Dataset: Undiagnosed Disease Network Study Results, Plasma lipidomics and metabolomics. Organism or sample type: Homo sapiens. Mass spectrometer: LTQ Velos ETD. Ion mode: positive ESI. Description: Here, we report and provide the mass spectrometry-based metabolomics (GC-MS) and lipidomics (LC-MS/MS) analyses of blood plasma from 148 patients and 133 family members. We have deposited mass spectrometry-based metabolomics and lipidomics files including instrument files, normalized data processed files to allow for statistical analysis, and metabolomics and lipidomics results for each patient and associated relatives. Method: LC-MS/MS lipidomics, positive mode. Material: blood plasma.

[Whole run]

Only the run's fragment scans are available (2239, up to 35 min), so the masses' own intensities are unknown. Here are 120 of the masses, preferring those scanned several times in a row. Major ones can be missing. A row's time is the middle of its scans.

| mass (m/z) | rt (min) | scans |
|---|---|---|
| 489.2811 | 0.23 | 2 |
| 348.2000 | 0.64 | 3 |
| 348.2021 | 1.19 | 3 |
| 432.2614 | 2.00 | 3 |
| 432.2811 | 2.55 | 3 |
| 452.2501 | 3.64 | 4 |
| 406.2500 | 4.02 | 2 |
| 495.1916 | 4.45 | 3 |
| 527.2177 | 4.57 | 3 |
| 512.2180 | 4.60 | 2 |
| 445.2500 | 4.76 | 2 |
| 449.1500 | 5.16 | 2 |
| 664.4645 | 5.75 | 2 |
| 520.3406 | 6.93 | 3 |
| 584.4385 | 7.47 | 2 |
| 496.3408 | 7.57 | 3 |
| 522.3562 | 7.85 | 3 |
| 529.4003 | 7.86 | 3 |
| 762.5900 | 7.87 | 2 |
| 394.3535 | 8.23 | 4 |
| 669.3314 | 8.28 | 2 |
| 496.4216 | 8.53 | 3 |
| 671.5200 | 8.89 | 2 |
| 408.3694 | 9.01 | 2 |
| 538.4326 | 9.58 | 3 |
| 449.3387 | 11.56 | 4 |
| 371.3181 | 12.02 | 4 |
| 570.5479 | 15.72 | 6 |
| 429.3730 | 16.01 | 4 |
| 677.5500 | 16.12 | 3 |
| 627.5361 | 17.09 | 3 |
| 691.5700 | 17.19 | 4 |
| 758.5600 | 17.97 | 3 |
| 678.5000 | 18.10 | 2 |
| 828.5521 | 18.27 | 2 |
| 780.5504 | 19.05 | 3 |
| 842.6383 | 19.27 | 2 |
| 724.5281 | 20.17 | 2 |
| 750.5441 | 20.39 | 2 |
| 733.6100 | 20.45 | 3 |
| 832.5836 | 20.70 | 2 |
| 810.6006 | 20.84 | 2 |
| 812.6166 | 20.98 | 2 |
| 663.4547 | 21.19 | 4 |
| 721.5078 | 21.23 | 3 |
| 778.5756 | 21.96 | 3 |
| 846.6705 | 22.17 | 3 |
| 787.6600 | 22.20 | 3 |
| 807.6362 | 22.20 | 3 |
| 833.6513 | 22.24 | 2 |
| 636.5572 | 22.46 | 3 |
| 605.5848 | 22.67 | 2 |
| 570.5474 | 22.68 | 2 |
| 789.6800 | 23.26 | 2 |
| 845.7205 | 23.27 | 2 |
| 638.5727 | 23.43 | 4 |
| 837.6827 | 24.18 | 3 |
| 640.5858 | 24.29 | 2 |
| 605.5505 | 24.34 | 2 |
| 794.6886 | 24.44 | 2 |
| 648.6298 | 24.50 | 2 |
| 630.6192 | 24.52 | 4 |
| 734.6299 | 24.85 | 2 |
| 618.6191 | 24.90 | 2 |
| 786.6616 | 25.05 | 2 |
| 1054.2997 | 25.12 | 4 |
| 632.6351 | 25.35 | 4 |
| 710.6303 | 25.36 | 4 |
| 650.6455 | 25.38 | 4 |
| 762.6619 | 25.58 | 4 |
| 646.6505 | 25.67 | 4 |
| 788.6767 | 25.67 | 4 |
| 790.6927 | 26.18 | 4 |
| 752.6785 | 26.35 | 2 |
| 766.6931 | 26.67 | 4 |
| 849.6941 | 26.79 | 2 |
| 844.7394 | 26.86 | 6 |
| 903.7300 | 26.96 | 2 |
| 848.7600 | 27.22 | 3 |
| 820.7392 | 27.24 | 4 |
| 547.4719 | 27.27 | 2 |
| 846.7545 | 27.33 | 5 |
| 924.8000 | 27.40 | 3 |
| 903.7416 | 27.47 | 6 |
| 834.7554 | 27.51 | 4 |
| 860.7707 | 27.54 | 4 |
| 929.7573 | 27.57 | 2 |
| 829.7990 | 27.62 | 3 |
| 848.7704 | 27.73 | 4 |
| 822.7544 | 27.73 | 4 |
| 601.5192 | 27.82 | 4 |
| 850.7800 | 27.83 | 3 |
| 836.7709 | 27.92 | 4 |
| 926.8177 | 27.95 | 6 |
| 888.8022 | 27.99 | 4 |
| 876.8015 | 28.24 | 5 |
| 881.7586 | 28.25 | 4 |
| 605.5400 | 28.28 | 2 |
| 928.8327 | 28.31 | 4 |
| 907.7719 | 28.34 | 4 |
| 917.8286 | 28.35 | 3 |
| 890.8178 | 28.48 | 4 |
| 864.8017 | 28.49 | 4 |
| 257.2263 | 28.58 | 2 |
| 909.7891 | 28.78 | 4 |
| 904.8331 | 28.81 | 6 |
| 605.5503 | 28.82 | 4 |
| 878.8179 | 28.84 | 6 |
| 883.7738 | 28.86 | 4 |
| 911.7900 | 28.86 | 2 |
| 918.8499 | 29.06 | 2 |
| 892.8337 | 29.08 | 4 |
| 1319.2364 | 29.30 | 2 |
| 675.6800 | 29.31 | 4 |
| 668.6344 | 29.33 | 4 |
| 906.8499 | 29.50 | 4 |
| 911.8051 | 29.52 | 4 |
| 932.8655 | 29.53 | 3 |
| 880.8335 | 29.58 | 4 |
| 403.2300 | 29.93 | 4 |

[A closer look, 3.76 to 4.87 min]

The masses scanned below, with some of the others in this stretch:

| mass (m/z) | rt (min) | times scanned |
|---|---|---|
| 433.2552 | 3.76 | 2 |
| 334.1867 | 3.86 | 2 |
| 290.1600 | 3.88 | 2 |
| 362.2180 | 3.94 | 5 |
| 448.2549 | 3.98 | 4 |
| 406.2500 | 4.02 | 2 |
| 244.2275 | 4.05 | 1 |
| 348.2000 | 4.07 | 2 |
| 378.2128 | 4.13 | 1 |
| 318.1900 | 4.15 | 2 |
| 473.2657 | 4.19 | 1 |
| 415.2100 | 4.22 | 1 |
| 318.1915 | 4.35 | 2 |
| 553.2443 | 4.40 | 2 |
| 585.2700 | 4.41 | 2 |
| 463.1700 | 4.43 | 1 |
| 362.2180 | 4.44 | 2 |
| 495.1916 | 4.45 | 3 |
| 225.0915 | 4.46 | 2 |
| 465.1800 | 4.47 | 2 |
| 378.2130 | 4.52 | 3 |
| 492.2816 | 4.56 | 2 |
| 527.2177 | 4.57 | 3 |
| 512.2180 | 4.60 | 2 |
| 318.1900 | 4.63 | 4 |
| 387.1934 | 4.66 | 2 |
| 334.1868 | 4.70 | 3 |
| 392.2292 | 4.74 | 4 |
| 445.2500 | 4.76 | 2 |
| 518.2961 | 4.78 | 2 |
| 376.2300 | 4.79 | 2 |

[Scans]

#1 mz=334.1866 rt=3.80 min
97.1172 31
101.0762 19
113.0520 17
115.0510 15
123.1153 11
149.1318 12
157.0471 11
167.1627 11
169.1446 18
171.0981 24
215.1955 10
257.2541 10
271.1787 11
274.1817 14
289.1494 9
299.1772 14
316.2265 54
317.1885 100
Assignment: Ion formula C15H28NO7+; adduct and structure open. A better scan would help confirm this.

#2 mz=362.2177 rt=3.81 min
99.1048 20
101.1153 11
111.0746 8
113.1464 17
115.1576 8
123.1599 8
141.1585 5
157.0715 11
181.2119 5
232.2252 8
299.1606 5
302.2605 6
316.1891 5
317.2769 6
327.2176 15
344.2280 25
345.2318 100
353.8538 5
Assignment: Ion formula C17H32NO7+; adduct and structure open. A better scan would help confirm this. Some main peaks are unassigned, so the spectrum may be mixed.

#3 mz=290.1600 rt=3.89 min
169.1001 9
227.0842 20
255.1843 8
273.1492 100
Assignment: Ion formula C13H24NO6+; adduct and structure open. A better scan would help confirm this. Some main peaks are unassigned, so the spectrum may be mixed.

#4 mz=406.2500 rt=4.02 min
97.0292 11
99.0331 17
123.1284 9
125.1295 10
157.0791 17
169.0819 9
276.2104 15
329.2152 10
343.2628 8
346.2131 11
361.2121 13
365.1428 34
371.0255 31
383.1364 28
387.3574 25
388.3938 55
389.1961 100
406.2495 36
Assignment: Low-mass fragments fit 97.0292 C5H5O2+. No confident formula. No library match.

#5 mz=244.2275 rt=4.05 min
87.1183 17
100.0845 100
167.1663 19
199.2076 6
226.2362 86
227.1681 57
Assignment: Best ion formula, uncertain: C14H30NO2+. A better scan would help confirm this.

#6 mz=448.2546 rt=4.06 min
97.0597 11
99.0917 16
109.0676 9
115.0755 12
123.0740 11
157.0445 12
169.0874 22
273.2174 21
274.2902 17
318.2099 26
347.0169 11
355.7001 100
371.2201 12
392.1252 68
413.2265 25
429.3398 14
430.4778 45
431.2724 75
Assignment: Low-mass fragments fit 115.0755 C6H11O2+, 99.0917 C5H11N2+. No confident formula. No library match.

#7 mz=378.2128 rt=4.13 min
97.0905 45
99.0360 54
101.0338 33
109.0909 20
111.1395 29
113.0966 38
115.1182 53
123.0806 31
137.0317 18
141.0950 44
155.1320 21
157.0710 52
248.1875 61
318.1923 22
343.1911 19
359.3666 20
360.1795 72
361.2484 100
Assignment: Precursor loses C2H4O2 to 318.1923. Low-mass fragments fit 123.0806 C8H11O+, 113.0966 C7H13O+. No confident formula. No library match.

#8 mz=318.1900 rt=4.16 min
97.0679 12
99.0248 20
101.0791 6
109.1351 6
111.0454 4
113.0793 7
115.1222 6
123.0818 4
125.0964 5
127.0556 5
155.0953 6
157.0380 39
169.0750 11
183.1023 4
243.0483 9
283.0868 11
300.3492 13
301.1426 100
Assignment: Ion formula C15H28NO6+; adduct and structure open. A better scan would help confirm this. Some main peaks are unassigned, so the spectrum may be mixed.

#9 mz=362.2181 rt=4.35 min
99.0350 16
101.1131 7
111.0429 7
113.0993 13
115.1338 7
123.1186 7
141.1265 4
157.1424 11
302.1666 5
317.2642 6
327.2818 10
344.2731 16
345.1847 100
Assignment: Ion formula C17H32NO7+; adduct and structure open. A better scan would help confirm this. Some main peaks are unassigned, so the spectrum may be mixed.

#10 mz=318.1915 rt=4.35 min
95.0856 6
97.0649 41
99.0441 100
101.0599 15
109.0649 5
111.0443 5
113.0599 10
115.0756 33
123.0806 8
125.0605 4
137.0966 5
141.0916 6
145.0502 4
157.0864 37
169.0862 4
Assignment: C15H28NO6+; most likely C15H24O6 as [M+NH4]+. No structure assigned.
Assigned peaks: 95.0856 C7H11+; 97.0649 C6H9O+; 99.0441 C5H7O2+; 101.0599 C5H9O2+; 109.0649 C7H9O+; 111.0443 C6H7O2+; 113.0599 C6H9O2+; 115.0756 C6H11O2+; 123.0806 C8H11O+; 125.0605 C7H9O2+; 137.0966 C9H13O+; 141.0916 C8H13O2+; 145.0502 C6H9O4+; 157.0864 C8H13O3+; 169.0862 C9H13O3+
Ranked candidates for C15H24O6 [M+NH4]+: CC=COC1C(C2COC(C)(C)O2)OC2OC(C)(C)OC21 (11%); other (89%)

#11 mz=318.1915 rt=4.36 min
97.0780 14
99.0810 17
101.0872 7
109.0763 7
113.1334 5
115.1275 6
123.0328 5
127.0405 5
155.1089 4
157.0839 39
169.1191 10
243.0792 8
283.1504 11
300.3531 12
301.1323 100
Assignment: Ion formula C15H28NO6+; adduct and structure open. A better scan would help confirm this. Some main peaks are unassigned, so the spectrum may be mixed.

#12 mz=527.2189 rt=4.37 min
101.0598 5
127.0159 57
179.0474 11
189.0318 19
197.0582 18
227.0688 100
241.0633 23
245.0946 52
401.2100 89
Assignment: C22H41O10P2+; most likely C22H40O10P2 as [M+H]+. No structure assigned.
Assigned peaks: 101.0598 C5H9O2+; 127.0159 C2H8O4P+; 179.0474 C6H12O4P+; 189.0318 C7H10O4P+; 197.0582 C6H14O5P+; 227.0688 C7H16O6P+; 241.0633 C11H14O4P+; 245.0946 C11H18O4P+; 401.2100 C20H34O6P+
Ranked candidates for C22H40O10P2 [M+H]+: COP(=O)(OC)OCC(CO)(CO)COP(=O)(OC)Oc1ccc(C(C)(C)C)cc1C(C)(C)C (in silico) (14%); other (86%)

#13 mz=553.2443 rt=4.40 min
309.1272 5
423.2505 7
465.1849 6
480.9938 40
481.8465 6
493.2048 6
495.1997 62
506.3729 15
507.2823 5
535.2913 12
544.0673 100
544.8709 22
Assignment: Best ion formula, uncertain: C29H38NaO9+. A better scan would help confirm this. Some main peaks are unassigned, so the spectrum may be mixed.

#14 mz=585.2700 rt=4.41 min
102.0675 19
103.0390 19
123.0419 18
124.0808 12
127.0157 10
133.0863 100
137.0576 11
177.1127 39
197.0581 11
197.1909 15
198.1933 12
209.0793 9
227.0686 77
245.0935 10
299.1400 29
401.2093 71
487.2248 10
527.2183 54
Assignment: Low-mass fragments fit 133.0863 C6H13O3+, 103.0390 C4H7O3+. No confident formula. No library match.

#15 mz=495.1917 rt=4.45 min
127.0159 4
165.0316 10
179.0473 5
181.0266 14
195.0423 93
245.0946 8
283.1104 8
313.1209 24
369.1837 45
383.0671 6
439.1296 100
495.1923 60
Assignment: Precursor loses C4H8 to 439.1296. Formula candidates: C21H37O9P2+, score 0.82. If right, neutral C21H36O9P2, [M+H]+. Assuming C21H37O9P2+: assigned product ions: 439.1296 C17H29O9P2+, 383.0671 C13H21O9P2+, 369.1837 C19H30O5P+, 313.1209 C15H22O5P+, 283.1104 C14H20O4P+, 245.0946 C11H18O4P+, 195.0423 C6H12O5P+, 181.0266 C5H10O5P+, 179.0473 C6H12O4P+, 165.0316 C5H10O4P+, 127.0159 C2H8O4P+. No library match.

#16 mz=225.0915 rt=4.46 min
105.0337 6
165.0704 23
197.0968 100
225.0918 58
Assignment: Tentatively methyl 2-hydroxy-2,2-diphenylacetate, COC(=O)C(O)(c1ccccc1)c1ccccc1 (C15H14O3, [M+H-H2O]+).
Assigned peaks: 105.0337 C7H5O+; 165.0704 C13H9+ (C2H4O2 lost); 197.0968 C14H13O+ (CO lost); 225.0918 C15H13O2+ (precursor)
Ranked candidates for C15H14O3 [M+H-H2O]+: methyl 2-hydroxy-2,2-diphenylacetate, COC(=O)C(O)(c1ccccc1)c1ccccc1 (69%); other (31%)

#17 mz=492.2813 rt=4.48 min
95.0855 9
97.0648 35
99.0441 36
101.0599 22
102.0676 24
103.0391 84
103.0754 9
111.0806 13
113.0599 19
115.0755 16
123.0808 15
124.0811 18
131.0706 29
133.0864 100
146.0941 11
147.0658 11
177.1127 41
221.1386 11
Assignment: Ion formula C23H42NO10+; adduct and structure open. A better scan would help confirm this.
Assigned peaks: 95.0855 C7H11+; 97.0648 C6H9O+; 99.0441 C5H7O2+; 101.0599 C5H9O2+; 103.0391 C4H7O3+; 103.0754 C5H11O2+; 111.0806 C7H11O+; 113.0599 C6H9O2+; 115.0755 C6H11O2+; 123.0808 C8H11O+; 131.0706 C6H11O3+; 133.0864 C6H13O3+; 147.0658 C6H11O4+; 177.1127 C8H17O4+; 221.1386 C10H21O5+

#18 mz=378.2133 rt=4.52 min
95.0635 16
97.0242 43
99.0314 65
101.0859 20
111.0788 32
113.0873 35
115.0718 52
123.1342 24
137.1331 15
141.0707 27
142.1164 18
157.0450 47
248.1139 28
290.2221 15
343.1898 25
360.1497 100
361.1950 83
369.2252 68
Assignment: Low-mass fragments fit 141.0707 C11H9+, 137.1331 C10H17+. No confident formula. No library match.

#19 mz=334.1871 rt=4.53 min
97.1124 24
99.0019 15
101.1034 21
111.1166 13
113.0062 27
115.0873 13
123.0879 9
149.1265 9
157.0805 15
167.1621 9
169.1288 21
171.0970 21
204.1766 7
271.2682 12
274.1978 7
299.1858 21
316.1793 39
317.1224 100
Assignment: Best ion formula, uncertain: C15H28NO7+. A better scan would help confirm this. Some main peaks are unassigned, so the spectrum may be mixed.

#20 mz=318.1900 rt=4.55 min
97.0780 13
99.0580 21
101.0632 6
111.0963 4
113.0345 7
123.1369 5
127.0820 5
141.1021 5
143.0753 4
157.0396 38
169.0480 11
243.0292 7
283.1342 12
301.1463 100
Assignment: Ion formula C15H28NO6+; adduct and structure open. A better scan would help confirm this. Some main peaks are unassigned, so the spectrum may be mixed.

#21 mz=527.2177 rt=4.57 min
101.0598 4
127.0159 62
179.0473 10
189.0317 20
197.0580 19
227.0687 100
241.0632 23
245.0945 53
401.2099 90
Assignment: C22H41O10P2+; most likely C22H40O10P2 as [M+H]+. No structure assigned.
Assigned peaks: 101.0598 C5H9O2+; 127.0159 C2H8O4P+; 179.0473 C6H12O4P+; 189.0317 C7H10O4P+; 197.0580 C6H14O5P+; 227.0687 C7H16O6P+; 241.0632 C11H14O4P+; 245.0945 C11H18O4P+; 401.2099 C20H34O6P+
Ranked candidates for C22H40O10P2 [M+H]+: COP(=O)(OC)OCC(CO)(CO)COP(=O)(OC)Oc1ccc(C(C)(C)C)cc1C(C)(C)C (in silico) (14%); other (86%)

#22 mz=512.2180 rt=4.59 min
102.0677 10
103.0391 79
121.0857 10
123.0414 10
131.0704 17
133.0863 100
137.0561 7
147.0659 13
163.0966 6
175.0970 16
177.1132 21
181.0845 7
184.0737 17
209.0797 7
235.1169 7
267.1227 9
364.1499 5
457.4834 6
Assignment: Low-mass fragments fit 133.0863 C6H13O3+, 131.0704 C6H11O3+, 121.0857 C5H13O3+, 103.0391 C4H7O3+. Formula candidates: C30H30N3O5+, score 0.34. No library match.

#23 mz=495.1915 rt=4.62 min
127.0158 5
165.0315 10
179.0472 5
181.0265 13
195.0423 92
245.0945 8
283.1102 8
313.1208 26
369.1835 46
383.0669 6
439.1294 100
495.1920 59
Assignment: Precursor loses C4H8 to 439.1294. Formula candidates: C21H37O9P2+, score 0.84. If right, neutral C21H36O9P2, [M+H]+. Assuming C21H37O9P2+: fragment formulas: 439.1294 C17H29O9P2+, 383.0669 C13H21O9P2+, 369.1835 C19H30O5P+, 313.1208 C15H22O5P+, 283.1102 C14H20O4P+, 245.0945 C11H18O4P+, 195.0423 C6H12O5P+, 181.0265 C5H10O5P+, 179.0472 C6H12O4P+, 165.0315 C5H10O4P+, 127.0158 C2H8O4P+. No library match.

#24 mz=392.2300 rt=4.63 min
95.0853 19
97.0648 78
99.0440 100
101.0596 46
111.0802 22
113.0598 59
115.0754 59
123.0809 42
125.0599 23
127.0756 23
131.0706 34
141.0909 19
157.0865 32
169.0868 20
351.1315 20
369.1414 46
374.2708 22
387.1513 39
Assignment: Best ion formula, uncertain: C18H34NO8+.
Assigned peaks: 95.0853 C7H11+; 97.0648 C6H9O+; 99.0440 C5H7O2+; 101.0596 C5H9O2+; 111.0802 C7H11O+; 113.0598 C6H9O2+; 115.0754 C6H11O2+; 123.0809 C8H11O+; 125.0599 C7H9O2+; 127.0756 C7H11O2+; 131.0706 C6H11O3+; 141.0909 C8H13O2+; 157.0865 C8H13O3+; 169.0868 C9H13O3+

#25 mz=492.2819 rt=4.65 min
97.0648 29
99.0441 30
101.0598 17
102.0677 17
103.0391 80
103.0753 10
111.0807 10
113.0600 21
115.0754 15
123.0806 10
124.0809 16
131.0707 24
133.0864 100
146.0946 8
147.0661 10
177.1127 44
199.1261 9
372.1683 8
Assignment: Best ion formula, uncertain: C23H42NO10+. A better scan would help confirm this.
Assigned peaks: 97.0648 C6H9O+; 99.0441 C5H7O2+; 101.0598 C5H9O2+; 103.0391 C4H7O3+; 103.0753 C5H11O2+; 111.0807 C7H11O+; 113.0600 C6H9O2+; 115.0754 C6H11O2+; 123.0806 C8H11O+; 131.0707 C6H11O3+; 133.0864 C6H13O3+; 147.0661 C6H11O4+; 177.1127 C8H17O4+

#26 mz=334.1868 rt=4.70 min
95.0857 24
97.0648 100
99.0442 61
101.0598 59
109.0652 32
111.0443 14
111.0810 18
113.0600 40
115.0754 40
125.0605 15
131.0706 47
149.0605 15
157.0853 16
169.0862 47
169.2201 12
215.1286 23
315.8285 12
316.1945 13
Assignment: C15H28NO7+; most likely C15H24O7 as [M+NH4]+. No structure assigned. A better scan would help confirm this.
Assigned peaks: 95.0857 C7H11+; 97.0648 C6H9O+; 99.0442 C5H7O2+; 101.0598 C5H9O2+; 109.0652 C7H9O+; 111.0443 C6H7O2+; 111.0810 C7H11O+; 113.0600 C6H9O2+; 115.0754 C6H11O2+; 125.0605 C7H9O2+; 131.0706 C6H11O3+; 149.0605 C9H9O2+; 169.0862 C9H13O3+; 215.1286 C11H19O4+

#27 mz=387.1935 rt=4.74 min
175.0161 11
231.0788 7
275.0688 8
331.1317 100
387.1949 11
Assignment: Precursor loses C4H8 to 331.1317. Formula candidates: C19H32O6P+, score 0.58; C24H28NaO3+, score 0.09. Assuming C19H32O6P+: fragments: 331.1317 C15H24O6P+, 275.0688 C11H16O6P+, 231.0788 C10H16O4P+, 175.0161 C6H8O4P+. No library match.

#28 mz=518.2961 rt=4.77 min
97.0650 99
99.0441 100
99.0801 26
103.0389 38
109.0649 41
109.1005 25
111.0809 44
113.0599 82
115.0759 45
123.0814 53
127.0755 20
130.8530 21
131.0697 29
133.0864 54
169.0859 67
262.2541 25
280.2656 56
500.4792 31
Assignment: Best ion formula, uncertain: C25H44NO10+.
Assigned peaks: 97.0650 C6H9O+; 99.0441 C5H7O2+; 99.0801 C6H11O+; 103.0389 C4H7O3+; 109.0649 C7H9O+; 109.1005 C8H13+; 111.0809 C7H11O+; 113.0599 C6H9O2+; 115.0759 C6H11O2+; 123.0814 C8H11O+; 127.0755 C7H11O2+; 131.0697 C6H11O3+; 133.0864 C6H13O3+; 169.0859 C9H13O3+; 262.2541 C18H32N+
Ranked candidates for C25H43NO10 [M+H]+: Mycalamide B, C=C1CC(OC)(C(O)C(=O)NC2OCOC3C2OC(CC(CO)OC)C(C)(C)C3OC)OC(C)C1C (34%); C=C1CC(OC)(C(O)C(=O)NC2OCOC3C2OC(CC(O)COC)C(C)(C)C3OC)OC(C)C1C (3%); other (63%)

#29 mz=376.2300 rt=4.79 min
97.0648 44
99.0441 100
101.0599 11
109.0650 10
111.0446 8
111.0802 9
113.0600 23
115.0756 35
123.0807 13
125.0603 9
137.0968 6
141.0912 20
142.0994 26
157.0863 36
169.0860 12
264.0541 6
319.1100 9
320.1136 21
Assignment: Formula candidates: C16H35NNaO7+, score 0.76. If right, neutral C16H35NO7, [M+Na]+. Assuming C16H35NNaO7+: peaks explained: 169.0860 C9H13O3+, 157.0863 C8H13O3+, 141.0912 C8H13O2+, 137.0968 C9H13O+, 125.0603 C7H9O2+, 123.0807 C8H11O+, 115.0756 C6H11O2+, 113.0600 C6H9O2+, 111.0802 C7H11O+, 111.0446 C6H7O2+, 109.0650 C7H9O+, 101.0599 C5H9O2+, 99.0441 C5H7O2+, 97.0648 C6H9O+. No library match.

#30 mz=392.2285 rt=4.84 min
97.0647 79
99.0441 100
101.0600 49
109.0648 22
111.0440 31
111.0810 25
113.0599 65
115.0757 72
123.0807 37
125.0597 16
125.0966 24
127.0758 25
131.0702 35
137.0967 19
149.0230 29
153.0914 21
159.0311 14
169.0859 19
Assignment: Best ion formula, uncertain: C18H34NO8+.
Assigned peaks: 97.0647 C6H9O+; 99.0441 C5H7O2+; 101.0600 C5H9O2+; 109.0648 C7H9O+; 111.0440 C6H7O2+; 111.0810 C7H11O+; 113.0599 C6H9O2+; 115.0757 C6H11O2+; 123.0807 C8H11O+; 125.0597 C7H9O2+; 125.0966 C8H13O+; 127.0758 C7H11O2+; 131.0702 C6H11O3+; 137.0967 C9H13O+; 149.0230 C8H5O3+; 153.0914 C9H13O2+; 159.0311 C9H5NO2+•; 169.0859 C9H13O3+

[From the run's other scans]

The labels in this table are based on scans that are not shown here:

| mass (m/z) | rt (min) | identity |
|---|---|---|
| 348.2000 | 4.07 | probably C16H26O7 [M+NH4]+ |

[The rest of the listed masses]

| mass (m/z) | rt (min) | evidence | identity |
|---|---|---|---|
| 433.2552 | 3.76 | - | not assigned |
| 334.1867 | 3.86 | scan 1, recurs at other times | probably C15H28NO7+ (perhaps background, or a peak's tail) |
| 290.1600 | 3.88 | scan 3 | probably C13H24NO6+ (the spectrum may be mixed) |
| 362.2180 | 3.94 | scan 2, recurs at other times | probably C17H32NO7+ (the spectrum may be mixed) (perhaps background, or a peak's tail) |
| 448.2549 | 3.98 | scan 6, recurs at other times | not assigned (perhaps background, or a peak's tail) |
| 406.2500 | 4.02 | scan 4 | not assigned |
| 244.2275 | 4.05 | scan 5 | tentatively C14H30NO2+ |
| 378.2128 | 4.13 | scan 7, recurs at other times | not assigned (perhaps background, or a peak's tail) |
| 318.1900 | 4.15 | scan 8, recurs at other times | probably C15H28NO6+ (the spectrum may be mixed) (perhaps background, or a peak's tail) |
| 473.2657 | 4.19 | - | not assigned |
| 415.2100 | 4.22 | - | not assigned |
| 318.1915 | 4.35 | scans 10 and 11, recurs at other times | probably C15H24O6 [M+NH4]+ (perhaps background, or a peak's tail) |
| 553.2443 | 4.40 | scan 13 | tentatively C29H38NaO9+ (the spectrum may be mixed) |
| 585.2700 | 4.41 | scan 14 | not assigned |
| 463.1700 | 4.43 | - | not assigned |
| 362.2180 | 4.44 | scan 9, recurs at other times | probably C17H32NO7+ (the spectrum may be mixed) (perhaps background, or a peak's tail) |
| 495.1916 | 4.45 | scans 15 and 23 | not assigned |
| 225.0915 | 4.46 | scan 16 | tentatively methyl 2-hydroxy-2,2-diphenylacetate, C15H14O3 [M+H-H2O]+ |
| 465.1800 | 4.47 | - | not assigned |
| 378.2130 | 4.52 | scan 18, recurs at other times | not assigned (perhaps background, or a peak's tail) |
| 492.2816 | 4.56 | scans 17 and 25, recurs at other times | probably C23H42NO10+ (perhaps background, or a peak's tail) |
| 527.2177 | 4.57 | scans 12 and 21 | probably C22H40O10P2 [M+H]+ |
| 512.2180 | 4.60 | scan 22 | not assigned |
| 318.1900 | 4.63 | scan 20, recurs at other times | probably C15H28NO6+ (the spectrum may be mixed) (perhaps background, or a peak's tail) |
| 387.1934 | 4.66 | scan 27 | not assigned |
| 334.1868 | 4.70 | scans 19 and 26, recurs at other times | probably C15H24O7 [M+NH4]+ (perhaps background, or a peak's tail) |
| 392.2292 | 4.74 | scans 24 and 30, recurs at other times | tentatively C18H34NO8+ (perhaps background, or a peak's tail) |
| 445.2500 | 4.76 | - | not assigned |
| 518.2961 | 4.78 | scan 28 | tentatively C25H44NO10+ |
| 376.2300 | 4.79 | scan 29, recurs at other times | not assigned (perhaps background, or a peak's tail) |